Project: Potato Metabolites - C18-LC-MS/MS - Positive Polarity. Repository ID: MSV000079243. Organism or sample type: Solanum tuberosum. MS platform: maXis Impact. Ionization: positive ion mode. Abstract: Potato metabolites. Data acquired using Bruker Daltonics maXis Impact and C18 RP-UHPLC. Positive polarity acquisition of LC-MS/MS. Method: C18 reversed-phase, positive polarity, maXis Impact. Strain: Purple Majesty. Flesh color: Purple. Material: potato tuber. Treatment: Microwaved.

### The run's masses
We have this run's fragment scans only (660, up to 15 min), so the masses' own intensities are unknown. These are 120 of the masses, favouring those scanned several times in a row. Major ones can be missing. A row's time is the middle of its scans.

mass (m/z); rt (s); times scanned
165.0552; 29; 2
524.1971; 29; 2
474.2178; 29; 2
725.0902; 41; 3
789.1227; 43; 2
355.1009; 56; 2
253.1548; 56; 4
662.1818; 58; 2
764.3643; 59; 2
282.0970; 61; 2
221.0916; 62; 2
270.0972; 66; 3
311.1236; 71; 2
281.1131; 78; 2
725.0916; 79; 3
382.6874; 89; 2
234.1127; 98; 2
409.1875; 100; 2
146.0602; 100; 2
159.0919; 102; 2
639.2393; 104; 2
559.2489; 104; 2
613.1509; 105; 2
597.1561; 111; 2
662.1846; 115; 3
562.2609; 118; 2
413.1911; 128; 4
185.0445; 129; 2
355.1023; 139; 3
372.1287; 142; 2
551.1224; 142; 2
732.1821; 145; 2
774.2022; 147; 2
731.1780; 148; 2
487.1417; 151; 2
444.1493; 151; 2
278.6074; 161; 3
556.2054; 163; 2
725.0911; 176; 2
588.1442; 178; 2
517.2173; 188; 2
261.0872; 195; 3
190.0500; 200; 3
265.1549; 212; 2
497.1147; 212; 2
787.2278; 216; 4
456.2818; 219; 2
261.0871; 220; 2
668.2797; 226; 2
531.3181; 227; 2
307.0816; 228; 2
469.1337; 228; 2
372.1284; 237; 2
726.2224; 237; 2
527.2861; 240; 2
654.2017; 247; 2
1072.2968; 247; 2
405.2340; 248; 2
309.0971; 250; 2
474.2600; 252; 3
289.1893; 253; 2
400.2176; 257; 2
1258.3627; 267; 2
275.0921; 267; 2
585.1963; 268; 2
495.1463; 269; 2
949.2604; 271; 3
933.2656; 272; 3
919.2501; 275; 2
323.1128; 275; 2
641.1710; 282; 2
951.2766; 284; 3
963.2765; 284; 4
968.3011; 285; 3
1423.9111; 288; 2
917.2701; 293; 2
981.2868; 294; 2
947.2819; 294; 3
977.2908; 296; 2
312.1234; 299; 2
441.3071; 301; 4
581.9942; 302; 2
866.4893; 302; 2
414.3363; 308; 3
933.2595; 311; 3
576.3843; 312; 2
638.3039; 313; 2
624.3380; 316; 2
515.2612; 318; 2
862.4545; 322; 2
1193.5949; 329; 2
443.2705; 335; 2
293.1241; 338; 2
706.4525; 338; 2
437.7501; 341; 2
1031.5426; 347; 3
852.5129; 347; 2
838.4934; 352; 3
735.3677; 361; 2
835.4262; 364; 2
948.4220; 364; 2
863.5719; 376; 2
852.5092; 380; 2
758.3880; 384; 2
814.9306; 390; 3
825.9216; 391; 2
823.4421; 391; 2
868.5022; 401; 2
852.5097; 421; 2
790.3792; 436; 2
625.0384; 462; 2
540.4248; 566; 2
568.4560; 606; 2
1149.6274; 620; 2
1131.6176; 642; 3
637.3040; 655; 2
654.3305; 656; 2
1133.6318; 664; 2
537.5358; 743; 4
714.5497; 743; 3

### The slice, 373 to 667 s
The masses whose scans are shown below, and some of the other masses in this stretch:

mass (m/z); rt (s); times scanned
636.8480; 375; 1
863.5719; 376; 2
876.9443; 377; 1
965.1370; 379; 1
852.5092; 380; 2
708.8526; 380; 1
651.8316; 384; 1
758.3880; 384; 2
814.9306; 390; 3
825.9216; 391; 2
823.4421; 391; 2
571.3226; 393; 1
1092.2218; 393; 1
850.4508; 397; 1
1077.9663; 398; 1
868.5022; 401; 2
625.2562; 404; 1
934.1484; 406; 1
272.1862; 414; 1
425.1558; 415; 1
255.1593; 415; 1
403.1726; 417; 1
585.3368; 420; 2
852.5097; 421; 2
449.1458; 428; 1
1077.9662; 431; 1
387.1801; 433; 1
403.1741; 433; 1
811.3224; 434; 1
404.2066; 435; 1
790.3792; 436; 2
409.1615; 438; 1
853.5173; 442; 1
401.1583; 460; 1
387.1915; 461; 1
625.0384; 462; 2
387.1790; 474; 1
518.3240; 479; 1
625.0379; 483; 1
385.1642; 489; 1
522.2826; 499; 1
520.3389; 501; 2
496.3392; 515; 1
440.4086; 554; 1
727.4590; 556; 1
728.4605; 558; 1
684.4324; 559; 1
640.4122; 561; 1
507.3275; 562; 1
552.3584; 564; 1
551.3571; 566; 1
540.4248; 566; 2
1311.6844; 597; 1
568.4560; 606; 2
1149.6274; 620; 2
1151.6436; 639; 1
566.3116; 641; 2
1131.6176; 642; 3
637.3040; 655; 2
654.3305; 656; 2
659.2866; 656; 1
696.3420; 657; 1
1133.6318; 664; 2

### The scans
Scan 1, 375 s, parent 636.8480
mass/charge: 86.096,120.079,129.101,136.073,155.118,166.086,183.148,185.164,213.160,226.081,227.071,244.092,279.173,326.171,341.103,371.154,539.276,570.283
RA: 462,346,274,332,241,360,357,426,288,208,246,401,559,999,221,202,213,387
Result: Fragments with one fitting formula: 86.096 C5H12N+. Often a marker: 86.096 (leucine or isoleucine immonium); isomers are possible.

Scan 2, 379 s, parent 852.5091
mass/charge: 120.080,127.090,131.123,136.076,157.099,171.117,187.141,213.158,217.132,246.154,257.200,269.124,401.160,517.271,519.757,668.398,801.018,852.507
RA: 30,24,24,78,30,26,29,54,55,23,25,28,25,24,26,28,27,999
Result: Fragments with one fitting formula: 171.117 C13H15+, 120.080 C8H10N+. Often a marker: 120.080 (phenylalanine immonium); isomers are possible.

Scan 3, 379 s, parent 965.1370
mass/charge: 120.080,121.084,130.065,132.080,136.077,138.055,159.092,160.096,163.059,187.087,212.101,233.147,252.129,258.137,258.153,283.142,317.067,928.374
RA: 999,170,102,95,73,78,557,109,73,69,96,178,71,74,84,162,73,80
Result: Fragments with one fitting formula: 136.077 C8H10NO+, 130.065 C9H8N+.

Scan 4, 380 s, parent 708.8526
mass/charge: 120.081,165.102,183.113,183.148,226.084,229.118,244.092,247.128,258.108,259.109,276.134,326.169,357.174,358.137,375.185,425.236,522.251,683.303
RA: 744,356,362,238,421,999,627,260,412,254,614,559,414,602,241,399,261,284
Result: Fragments with one fitting formula: 120.081 C8H10N+. Often a marker: 120.081 (phenylalanine immonium); isomers are possible.

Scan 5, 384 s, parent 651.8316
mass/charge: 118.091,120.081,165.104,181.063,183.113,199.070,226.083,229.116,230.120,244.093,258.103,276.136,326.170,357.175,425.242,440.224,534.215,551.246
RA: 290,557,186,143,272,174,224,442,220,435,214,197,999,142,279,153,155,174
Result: Fragments with one fitting formula: 120.081 C8H10N+. Often a marker: 120.081 (phenylalanine immonium); isomers are possible.

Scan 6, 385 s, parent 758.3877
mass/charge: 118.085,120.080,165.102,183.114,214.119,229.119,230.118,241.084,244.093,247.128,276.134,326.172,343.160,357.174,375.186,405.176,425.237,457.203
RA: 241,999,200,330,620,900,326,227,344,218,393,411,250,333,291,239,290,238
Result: Fragments with one fitting formula: 118.085 C5H12NO2+.

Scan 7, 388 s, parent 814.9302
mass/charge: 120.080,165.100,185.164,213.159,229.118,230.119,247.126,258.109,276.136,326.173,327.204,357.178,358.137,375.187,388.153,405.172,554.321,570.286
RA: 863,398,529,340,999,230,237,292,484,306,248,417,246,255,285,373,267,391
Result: Fragments with one fitting formula: 120.080 C8H10N+. Often a marker: 120.080 (phenylalanine immonium); isomers are possible.

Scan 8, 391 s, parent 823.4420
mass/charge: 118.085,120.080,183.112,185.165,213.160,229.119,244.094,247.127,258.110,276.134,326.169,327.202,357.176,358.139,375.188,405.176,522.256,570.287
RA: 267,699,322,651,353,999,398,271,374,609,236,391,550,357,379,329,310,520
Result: Fragments with one fitting formula: 118.085 C5H12NO2+.

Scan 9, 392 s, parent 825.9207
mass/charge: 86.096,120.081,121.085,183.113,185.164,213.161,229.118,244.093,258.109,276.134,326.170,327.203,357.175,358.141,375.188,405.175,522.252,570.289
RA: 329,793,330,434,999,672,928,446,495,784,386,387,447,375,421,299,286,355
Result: Fragments with one fitting formula: 120.081 C8H10N+, 86.096 C5H12N+. Often a marker: 120.081 (phenylalanine immonium), 86.096 (leucine or isoleucine immonium); isomers are possible.

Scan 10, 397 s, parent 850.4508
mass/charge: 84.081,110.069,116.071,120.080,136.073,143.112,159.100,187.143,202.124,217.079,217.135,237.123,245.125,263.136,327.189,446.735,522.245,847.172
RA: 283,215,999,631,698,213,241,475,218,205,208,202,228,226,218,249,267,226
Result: Best ion formula, uncertain: C47H60N7O8+.
Peaks:
m/z 84.081 C5H10N+
m/z 116.071 C5H10NO2+
m/z 120.080 C8H10N+
m/z 187.143 C9H19N2O2+
m/z 202.124 C13H16NO+
m/z 217.135 C13H17N2O+
m/z 237.123 C12H17N2O3+
m/z 245.125 C9H17N4O4+

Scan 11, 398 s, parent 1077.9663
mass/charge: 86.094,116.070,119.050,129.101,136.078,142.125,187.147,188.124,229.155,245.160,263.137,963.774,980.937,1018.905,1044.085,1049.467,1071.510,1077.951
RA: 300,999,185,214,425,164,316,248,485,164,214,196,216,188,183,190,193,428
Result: Fragments with one fitting formula: 116.070 C5H10NO2+.

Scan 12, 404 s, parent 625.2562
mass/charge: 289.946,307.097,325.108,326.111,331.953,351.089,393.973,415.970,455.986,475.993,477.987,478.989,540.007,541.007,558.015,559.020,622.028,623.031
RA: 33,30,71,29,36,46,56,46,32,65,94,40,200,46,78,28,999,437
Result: Best ion formula, uncertain: C36H37N2O8+. Some main peaks are unassigned, so the spectrum may be mixed.

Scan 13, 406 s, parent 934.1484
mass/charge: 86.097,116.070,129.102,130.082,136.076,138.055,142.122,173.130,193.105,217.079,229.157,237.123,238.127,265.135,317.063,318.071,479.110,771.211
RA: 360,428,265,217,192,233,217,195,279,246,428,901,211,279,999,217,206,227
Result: Tentatively 3-Hydroxy-3-methylglutaryl-CoA, CC(O)(CC(=O)O)CC(=O)SCCNC(=O)CCNC(=O)C(O)C(C)(C)COP(=O)(O)OP(=O)(O)OCC1OC(n2cnc3c(N)ncnc32)C(O)C1OP(=O)(O)O (C27H44N7O20P3S, [M+Na]+).
Possible structures for C27H44N7O20P3S [M+Na]+ (probability):
3-Hydroxy-3-methylglutaryl-CoA, CC(O)(CC(=O)O)CC(=O)SCCNC(=O)CCNC(=O)C(O)C(C)(C)COP(=O)(O)OP(=O)(O)OCC1OC(n2cnc3c(N)ncnc32)C(O)C1OP(=O)(O)O: 0.56
other: 0.44
Peaks:
m/z 86.097 C5H12N+
m/z 116.070 C5H10NO2+
m/z 129.102 C6H13N2O+
m/z 136.076 C8H10NO+
m/z 138.055 C7H8NO2+
m/z 142.122 C8H16NO+

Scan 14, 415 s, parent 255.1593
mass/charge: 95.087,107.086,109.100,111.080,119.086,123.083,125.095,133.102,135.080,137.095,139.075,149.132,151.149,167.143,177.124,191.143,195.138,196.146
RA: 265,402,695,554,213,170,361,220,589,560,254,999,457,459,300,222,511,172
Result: C14H23O4+; most likely C14H22O4 as [M+H]+. No structure assigned.
Peaks:
m/z 95.087 C7H11+ (loss of C7H12O4)
m/z 107.086 C8H11+ (loss of C6H12O4)
m/z 109.100 C8H13+ (loss of C6H10O4)
m/z 111.080 C7H11O+ (loss of C7H12O3)
m/z 119.086 C9H11+ (loss of C5H12O4)
m/z 125.095 C8H13O+ (loss of C6H10O3)
m/z 133.102 C10H13+ (loss of C4H10O4)
m/z 135.080 C9H11O+ (loss of C5H12O3)
m/z 137.095 C9H13O+ (loss of C5H10O3)
m/z 139.075 C8H11O2+ (loss of C6H12O2)
m/z 149.132 C11H17+ (loss of C3H6O4)
m/z 151.149 C11H19+ (loss of C3H4O4)
m/z 167.143 C11H19O+ (loss of C3H4O3)
m/z 191.143 C13H19O+ (loss of CH2O2 + H2O)
m/z 195.138 C12H19O2+ (loss of C2H4O2)

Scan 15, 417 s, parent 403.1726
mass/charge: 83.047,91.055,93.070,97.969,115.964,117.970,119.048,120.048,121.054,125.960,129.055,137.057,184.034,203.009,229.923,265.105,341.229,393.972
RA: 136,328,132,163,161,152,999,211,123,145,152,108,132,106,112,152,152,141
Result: Best ion formula, uncertain: C22H27O7+. A better scan would help confirm this. Some main peaks are unassigned, so the spectrum may be mixed.

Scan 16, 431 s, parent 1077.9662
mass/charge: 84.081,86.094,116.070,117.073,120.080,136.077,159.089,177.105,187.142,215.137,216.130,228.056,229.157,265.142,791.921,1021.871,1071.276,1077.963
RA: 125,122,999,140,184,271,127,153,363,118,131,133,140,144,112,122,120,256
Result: Fragments with one fitting formula: 136.077 C8H10NO+, 116.070 C5H10NO2+, 84.081 C5H10N+. Often a marker: 136.077 (tyrosine immonium); isomers are possible.

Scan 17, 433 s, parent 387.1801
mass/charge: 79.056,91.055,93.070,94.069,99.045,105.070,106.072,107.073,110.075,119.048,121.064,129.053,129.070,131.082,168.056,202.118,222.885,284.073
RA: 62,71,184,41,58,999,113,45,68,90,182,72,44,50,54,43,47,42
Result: C22H27O6+; most likely C22H26O6 as [M+H]+. No structure assigned.
Possible structures for C22H26O6 [M+H]+ (probability):
Cc1ccc(C2OC3COC(c4ccc(C)cc4)OC3C(C(O)CO)O2)cc1: 0.51
Cc1ccc(C2OCC(C3OC(c4ccc(C)cc4)OC3C(O)CO)O2)cc1: 0.05
Cc1ccc(C2OCC(C(O)C(O)C3COC(c4ccc(C)cc4)O3)O2)cc1: 0.04
other: 0.40
Peaks:
m/z 91.055 C7H7+
m/z 93.070 C7H9+
m/z 99.045 C5H7O2+
m/z 105.070 C8H9+
m/z 119.048 C8H7O+
m/z 121.064 C8H9O+
m/z 129.070 C10H9+

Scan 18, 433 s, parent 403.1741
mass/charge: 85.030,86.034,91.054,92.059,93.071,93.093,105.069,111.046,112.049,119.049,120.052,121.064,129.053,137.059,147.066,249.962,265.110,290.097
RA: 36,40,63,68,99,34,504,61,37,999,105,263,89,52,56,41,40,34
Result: C22H27O7+; most likely C22H26O7 as [M+H]+. No structure assigned. Class: Benzene and substituted derivatives.
Possible structures for C22H26O7 [M+H]+ (probability):
Cc1ccc(C2OC3COC(c4ccc(CO)cc4)OC3C(C(O)CO)O2)cc1 (in silico): 0.06
Cc1ccc(C2OCC3OC(c4ccc(CO)cc4)OC(C(O)CO)C3O2)cc1 (in silico): 0.04
Cc1ccc(C(=O)OCC(O)C(O)C(O)C2COC(c3ccc(C)cc3)O2)cc1 (in silico): 0.04
other: 0.86
Peaks:
m/z 91.054 C7H7+
m/z 93.071 C7H9+
m/z 105.069 C8H9+
m/z 119.049 C8H7O+
m/z 121.064 C8H9O+
m/z 137.059 C8H9O2+
m/z 147.066 C6H11O4+

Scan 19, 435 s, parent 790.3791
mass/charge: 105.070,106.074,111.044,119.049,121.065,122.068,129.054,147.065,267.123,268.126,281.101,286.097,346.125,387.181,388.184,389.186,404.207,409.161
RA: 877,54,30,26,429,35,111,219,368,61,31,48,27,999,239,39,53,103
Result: Appears at about the same time as scan 17, and together they fit one molecule, C22H26O6, as [M+H]+ there and [2M+NH4]+ here. So this ion is probably C44H56NO12+.
Peaks:
m/z 105.070 C8H9+
m/z 121.065 C8H9O+
m/z 129.054 C6H9O3+
m/z 147.065 C6H11O4+
m/z 267.123 C14H19O5+
m/z 387.181 C22H27O6+
m/z 404.207 C22H30NO6+

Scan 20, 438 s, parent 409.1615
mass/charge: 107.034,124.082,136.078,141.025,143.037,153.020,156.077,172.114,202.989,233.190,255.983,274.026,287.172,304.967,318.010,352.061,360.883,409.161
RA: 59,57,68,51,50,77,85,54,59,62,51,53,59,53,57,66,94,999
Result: Elutes with scan 17, and the two masses fit one molecule, C22H26O6, as [M+H]+ there and [M+Na]+ here. That would make the ion C22H26NaO6+.

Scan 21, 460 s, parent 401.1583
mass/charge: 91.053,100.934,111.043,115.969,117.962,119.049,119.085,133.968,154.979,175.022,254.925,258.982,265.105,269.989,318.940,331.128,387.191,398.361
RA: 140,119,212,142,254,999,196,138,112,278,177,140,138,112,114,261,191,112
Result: Best ion formula, uncertain: C22H25O7+. A better scan would help confirm this. Some main peaks are unassigned, so the spectrum may be mixed.

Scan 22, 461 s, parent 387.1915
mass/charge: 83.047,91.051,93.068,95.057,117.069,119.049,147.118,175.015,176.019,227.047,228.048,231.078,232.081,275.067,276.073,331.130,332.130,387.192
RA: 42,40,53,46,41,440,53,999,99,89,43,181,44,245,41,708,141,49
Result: Best ion formula, uncertain: C19H32O6P+.
Possible structures for C19H31O6P [M+H]+ (probability):
CC(C)(C)c1ccc(OP2(=O)OCC(CO)(CO)CO2)c(C(C)(C)C)c1 (in silico): 0.18
other: 0.82
Peaks:
m/z 117.069 C9H9+
m/z 119.049 C8H7O+
m/z 175.015 C6H8O4P+
m/z 227.047 C10H12O4P+ (loss of C9H20O2)
m/z 231.078 C10H16O4P+ (loss of C9H16O2)
m/z 275.067 C11H16O6P+ (loss of C8H16)
m/z 331.130 C15H24O6P+ (loss of C4H8)
m/z 387.192 C19H32O6P+ (precursor)

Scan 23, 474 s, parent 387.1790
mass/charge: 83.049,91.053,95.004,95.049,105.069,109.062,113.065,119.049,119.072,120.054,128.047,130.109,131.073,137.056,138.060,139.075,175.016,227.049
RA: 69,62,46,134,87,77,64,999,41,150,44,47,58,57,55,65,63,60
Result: C22H27O6+; most likely C22H26O6 as [M+H]+. No structure assigned. A better scan would help confirm this.
Possible structures for C22H26O6 [M+H]+ (probability):
O=C(Cc1ccccc1)c1ccc2c(c1)OCCOCCOCCOCCO2: 0.16
other: 0.84
Peaks:
m/z 83.049 C5H7O+
m/z 91.053 C7H7+
m/z 95.049 C6H7O+
m/z 105.069 C8H9+
m/z 119.049 C8H7O+
m/z 139.075 C8H11O2+

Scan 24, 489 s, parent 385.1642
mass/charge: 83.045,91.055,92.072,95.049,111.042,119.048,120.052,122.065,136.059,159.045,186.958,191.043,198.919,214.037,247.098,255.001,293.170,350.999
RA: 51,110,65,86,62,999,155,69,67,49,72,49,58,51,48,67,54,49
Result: C22H25O6+; most likely C22H24O6 as [M+H]+. No structure assigned. A better scan would help confirm this.
Peaks:
m/z 91.055 C7H7+
m/z 95.049 C6H7O+
m/z 119.048 C8H7O+
m/z 159.045 C10H7O2+
m/z 247.098 C14H15O4+ (loss of C8H10O2)

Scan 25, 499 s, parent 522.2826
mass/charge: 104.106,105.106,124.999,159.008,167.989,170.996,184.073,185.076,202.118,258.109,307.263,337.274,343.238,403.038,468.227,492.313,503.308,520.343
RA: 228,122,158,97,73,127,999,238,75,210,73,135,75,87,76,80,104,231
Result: Best ion formula, uncertain: C24H45NO9P+.
Peaks:
m/z 104.106 C5H14NO+
m/z 124.999 C2H6O4P+
m/z 184.073 C5H15NO4P+
m/z 258.109 C8H21NO6P+
m/z 307.263 C20H35O2+
m/z 337.274 C21H37O3+ (loss of C3H8NO6P)
m/z 343.238 C19H36O3P+ (loss of C5H9NO6)

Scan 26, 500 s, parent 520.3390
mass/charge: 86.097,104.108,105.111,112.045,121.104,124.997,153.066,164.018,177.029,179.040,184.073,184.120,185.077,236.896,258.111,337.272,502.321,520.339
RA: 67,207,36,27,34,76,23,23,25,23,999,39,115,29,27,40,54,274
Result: C26H51NO7P+; most likely C26H50NO7P as [M+H]+. No structure assigned. A better scan would help confirm this.
Peaks:
m/z 86.097 C5H12N+
m/z 184.073 C5H15NO4P+
m/z 337.272 C21H37O3+ (loss of C5H14NO4P)
m/z 520.339 C26H51NO7P+ (precursor)

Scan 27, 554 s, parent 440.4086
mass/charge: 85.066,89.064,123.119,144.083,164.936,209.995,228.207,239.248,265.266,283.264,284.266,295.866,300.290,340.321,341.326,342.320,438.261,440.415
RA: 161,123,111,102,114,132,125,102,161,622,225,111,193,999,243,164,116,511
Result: Candidate ion formulas, none certain: C27H54NO3+, score 0.56. The first would be C27H53NO3 as [M+H]+. Under C27H54NO3+: fragments: 340.321 C21H42NO2+, 300.290 C18H38NO2+, 283.264 C18H35O2+, 85.066 C5H9O+.

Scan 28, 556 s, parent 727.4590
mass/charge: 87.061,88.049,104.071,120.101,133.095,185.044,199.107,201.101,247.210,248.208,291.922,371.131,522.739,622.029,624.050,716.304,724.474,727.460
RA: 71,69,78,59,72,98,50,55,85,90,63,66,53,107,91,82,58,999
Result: Best ion formula, uncertain: C37H68NaO12+. This ion alone may not settle the call.

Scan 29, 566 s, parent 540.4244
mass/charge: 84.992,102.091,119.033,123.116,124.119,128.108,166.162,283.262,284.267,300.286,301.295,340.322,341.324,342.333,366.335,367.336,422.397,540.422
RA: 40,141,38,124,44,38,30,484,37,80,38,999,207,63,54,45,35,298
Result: C31H58NO6+; most likely C31H57NO6 as [M+H]+. No structure assigned. Class: Fatty Acyls.
Possible structures for C31H57NO6 [M+H]+ (probability):
CCCCCCCCCCCCCCCC(=O)OCCN1C(C)(C)CC(OC(=O)CCC(=O)O)CC1(C)C (in silico): 0.23
other: 0.77
Peaks:
m/z 102.091 C5H12NO+
m/z 123.116 C9H15+
m/z 283.262 C18H35O2+
m/z 340.322 C21H42NO2+
m/z 366.335 C23H44NO2+ (loss of C8H14O4)
m/z 540.422 C31H58NO6+ (precursor)

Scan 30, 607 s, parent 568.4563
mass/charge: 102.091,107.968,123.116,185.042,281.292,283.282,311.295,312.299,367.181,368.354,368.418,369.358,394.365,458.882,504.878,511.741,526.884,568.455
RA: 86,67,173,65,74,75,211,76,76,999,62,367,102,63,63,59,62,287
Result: C33H62NO6+; most likely C33H61NO6 as [M+H]+. No structure assigned.
Possible structures for C33H61NO6 [M+H]+ (probability):
CCCCCCCCCCCCCCCCCC(=O)OCCN1C(C)(C)CC(OC(=O)CCC(=O)O)CC1(C)C (in silico): 0.21
other: 0.79
Peaks:
m/z 102.091 C5H12NO+
m/z 123.116 C9H15+
m/z 311.295 C20H39O2+
m/z 368.354 C23H46NO2+
m/z 394.365 C25H48NO2+ (loss of C8H14O4)
m/z 568.455 C33H62NO6+ (precursor)

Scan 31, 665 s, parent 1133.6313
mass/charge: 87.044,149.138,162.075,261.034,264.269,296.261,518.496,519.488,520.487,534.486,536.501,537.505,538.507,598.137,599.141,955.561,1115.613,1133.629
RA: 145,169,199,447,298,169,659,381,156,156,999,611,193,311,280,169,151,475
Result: Neutral losses: H2O to 1115.613. Fragments with one fitting formula: 149.138 C5H17N4O+, 87.044 C4H7O2+.

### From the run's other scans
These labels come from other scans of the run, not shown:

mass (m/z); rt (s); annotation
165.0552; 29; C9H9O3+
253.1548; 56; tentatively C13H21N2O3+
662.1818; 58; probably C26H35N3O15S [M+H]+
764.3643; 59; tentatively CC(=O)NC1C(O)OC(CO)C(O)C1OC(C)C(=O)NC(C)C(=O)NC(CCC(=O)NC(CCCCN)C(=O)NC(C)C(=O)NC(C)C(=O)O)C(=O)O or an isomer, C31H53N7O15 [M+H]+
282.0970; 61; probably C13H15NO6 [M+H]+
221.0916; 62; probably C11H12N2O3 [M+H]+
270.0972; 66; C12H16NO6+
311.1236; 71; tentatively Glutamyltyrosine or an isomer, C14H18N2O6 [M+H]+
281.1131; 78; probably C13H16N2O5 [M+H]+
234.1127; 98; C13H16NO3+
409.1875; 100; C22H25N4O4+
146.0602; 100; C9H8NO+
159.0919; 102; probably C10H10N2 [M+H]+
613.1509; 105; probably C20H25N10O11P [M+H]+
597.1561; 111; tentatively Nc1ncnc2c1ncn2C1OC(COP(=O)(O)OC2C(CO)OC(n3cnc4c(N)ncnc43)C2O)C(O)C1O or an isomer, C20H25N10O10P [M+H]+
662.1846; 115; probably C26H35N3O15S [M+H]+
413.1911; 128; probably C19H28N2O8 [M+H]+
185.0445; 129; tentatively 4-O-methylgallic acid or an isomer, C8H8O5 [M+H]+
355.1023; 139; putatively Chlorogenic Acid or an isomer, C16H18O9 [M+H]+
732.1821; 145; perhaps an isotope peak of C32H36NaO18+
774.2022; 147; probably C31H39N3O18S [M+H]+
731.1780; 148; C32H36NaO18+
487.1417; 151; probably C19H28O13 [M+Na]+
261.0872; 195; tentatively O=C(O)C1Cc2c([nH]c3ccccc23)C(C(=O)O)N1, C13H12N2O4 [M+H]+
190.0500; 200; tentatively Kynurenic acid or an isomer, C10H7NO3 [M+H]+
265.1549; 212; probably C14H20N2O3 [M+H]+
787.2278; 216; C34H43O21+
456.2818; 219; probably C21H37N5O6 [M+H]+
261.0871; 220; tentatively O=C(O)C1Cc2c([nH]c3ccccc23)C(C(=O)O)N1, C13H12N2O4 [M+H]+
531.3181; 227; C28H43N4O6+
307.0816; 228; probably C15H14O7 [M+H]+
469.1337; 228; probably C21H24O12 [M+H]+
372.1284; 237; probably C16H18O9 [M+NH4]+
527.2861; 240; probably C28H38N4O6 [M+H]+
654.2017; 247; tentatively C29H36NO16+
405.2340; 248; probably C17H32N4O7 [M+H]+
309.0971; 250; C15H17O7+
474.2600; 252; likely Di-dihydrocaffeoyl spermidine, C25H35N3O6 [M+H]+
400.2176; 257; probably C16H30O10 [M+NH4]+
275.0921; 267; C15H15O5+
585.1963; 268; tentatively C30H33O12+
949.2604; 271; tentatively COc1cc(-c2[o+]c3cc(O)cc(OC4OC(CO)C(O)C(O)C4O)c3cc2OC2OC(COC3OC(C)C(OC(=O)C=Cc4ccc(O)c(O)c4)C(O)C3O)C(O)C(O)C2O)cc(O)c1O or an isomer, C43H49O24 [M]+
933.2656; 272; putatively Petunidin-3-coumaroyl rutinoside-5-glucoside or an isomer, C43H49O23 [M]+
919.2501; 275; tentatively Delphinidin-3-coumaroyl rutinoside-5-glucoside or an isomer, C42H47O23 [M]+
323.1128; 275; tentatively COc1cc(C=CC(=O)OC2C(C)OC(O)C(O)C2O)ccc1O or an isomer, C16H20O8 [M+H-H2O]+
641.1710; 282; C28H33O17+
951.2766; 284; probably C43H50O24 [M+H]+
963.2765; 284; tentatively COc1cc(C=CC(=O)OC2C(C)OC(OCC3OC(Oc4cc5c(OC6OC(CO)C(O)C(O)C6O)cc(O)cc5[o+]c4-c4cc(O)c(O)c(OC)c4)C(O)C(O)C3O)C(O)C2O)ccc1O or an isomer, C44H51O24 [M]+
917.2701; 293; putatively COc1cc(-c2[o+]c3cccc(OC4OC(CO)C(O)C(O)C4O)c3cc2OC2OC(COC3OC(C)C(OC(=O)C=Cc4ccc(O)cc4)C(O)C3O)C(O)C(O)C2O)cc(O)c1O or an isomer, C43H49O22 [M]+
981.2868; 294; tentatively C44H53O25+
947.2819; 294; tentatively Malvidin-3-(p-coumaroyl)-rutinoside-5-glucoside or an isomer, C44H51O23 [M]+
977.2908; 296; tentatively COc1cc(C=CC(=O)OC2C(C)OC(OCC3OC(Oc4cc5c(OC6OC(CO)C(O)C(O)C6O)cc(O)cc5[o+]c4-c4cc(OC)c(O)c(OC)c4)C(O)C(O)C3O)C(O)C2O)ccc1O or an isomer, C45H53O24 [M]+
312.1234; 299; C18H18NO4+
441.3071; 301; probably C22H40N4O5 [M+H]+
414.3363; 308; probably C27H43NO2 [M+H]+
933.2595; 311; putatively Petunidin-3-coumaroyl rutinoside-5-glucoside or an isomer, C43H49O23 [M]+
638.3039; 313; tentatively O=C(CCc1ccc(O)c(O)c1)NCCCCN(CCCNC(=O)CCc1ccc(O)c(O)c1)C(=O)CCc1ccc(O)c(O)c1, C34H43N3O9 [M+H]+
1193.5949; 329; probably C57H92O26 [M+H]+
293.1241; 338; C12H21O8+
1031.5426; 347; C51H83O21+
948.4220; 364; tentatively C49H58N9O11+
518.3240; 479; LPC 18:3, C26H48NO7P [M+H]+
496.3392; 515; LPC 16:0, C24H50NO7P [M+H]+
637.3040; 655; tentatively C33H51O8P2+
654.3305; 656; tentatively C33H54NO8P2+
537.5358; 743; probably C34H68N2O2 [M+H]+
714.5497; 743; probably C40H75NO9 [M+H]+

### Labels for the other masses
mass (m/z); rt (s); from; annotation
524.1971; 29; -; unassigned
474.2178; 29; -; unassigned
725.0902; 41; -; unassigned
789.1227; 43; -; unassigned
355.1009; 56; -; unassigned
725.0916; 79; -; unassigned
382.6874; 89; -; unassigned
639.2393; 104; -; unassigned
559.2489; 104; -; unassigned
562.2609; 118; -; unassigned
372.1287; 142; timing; probably [M+NH4]+ of the molecule that gives 355.1023 (putatively Chlorogenic Acid or an isomer)
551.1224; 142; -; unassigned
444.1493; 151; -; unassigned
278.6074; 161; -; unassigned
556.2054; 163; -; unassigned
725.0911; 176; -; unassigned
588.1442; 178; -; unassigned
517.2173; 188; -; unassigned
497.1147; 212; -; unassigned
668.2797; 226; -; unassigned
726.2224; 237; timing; probably [2M+NH4]+ of the molecule that gives 372.1284 (C16H18O9)
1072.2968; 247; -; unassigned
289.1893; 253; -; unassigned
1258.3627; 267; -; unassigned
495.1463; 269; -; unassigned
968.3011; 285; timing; probably [M+NH4]+ of the molecule that gives 951.2766 (C43H50O24)
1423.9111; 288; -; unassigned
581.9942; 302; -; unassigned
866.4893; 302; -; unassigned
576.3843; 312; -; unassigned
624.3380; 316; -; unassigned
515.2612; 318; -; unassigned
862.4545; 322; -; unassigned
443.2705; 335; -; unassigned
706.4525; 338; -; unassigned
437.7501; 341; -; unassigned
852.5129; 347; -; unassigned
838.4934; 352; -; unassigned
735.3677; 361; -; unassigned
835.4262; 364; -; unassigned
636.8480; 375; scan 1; unassigned
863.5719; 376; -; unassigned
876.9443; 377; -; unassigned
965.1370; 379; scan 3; unassigned
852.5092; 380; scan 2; unassigned
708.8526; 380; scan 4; unassigned
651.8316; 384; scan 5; unassigned
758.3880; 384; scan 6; unassigned
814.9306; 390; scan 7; unassigned
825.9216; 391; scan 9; unassigned
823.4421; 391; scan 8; unassigned
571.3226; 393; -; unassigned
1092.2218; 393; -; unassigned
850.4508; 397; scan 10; tentatively C47H60N7O8+
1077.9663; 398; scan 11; unassigned
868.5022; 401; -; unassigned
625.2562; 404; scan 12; tentatively C36H37N2O8+ (the spectrum may be mixed)
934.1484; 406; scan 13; tentatively 3-Hydroxy-3-methylglutaryl-CoA, C27H44N7O20P3S [M+Na]+
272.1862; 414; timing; probably [M+NH4]+ of the molecule that gives 255.1593 (C14H22O4)
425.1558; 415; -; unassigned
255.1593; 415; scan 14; probably C14H22O4 [M+H]+
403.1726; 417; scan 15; tentatively C22H27O7+ (the spectrum may be mixed)
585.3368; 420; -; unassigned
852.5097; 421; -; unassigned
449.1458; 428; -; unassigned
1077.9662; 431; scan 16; unassigned
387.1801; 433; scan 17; probably C22H26O6 [M+H]+
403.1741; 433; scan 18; probably C22H26O7 [M+H]+
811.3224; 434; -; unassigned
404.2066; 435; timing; probably [M+NH4]+ of the molecule that gives 387.1801 (C22H26O6)
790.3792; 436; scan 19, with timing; probably [2M+NH4]+ of the molecule that gives 387.1801 (C22H26O6)
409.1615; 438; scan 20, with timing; probably [M+Na]+ of the molecule that gives 387.1801 (C22H26O6)
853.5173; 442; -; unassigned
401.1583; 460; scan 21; tentatively C22H25O7+ (the spectrum may be mixed)
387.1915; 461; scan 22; tentatively C19H32O6P+
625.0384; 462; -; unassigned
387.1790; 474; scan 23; probably C22H26O6 [M+H]+
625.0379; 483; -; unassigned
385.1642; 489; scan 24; probably C22H24O6 [M+H]+
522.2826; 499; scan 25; tentatively C24H45NO9P+
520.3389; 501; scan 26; probably C26H50NO7P [M+H]+
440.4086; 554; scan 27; unassigned
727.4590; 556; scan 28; tentatively C37H68NaO12+
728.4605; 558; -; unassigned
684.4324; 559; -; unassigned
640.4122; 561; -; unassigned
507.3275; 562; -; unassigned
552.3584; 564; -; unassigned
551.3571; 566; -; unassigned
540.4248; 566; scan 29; probably C31H57NO6 [M+H]+
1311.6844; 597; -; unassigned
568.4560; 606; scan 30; probably C33H61NO6 [M+H]+
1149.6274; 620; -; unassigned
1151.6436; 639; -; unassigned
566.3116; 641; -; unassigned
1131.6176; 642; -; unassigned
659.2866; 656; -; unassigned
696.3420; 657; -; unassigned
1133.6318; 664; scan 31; unassigned

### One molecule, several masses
- At 139 s, 2 masses probably come from one molecule, putatively Chlorogenic Acid or an isomer (C16H18O9): 355.1023 [M+H]+ and 372.1287 [M+NH4]+.
- At 237 s, 2 masses probably come from one molecule, C16H18O9: 372.1284 [M+NH4]+ and 726.2224 [2M+NH4]+.
- At 284 s, 2 masses probably come from one molecule, C43H50O24: 951.2766 [M+H]+ and 968.3011 [M+NH4]+.
- At 415 s, 2 masses probably come from one molecule, C14H22O4: 255.1593 [M+H]+ and 272.1862 [M+NH4]+.
- At 433 s, 4 masses probably come from one molecule, C22H26O6: 387.1801 [M+H]+, 409.1615 [M+Na]+, 404.2066 [M+NH4]+ and 790.3792 [2M+NH4]+.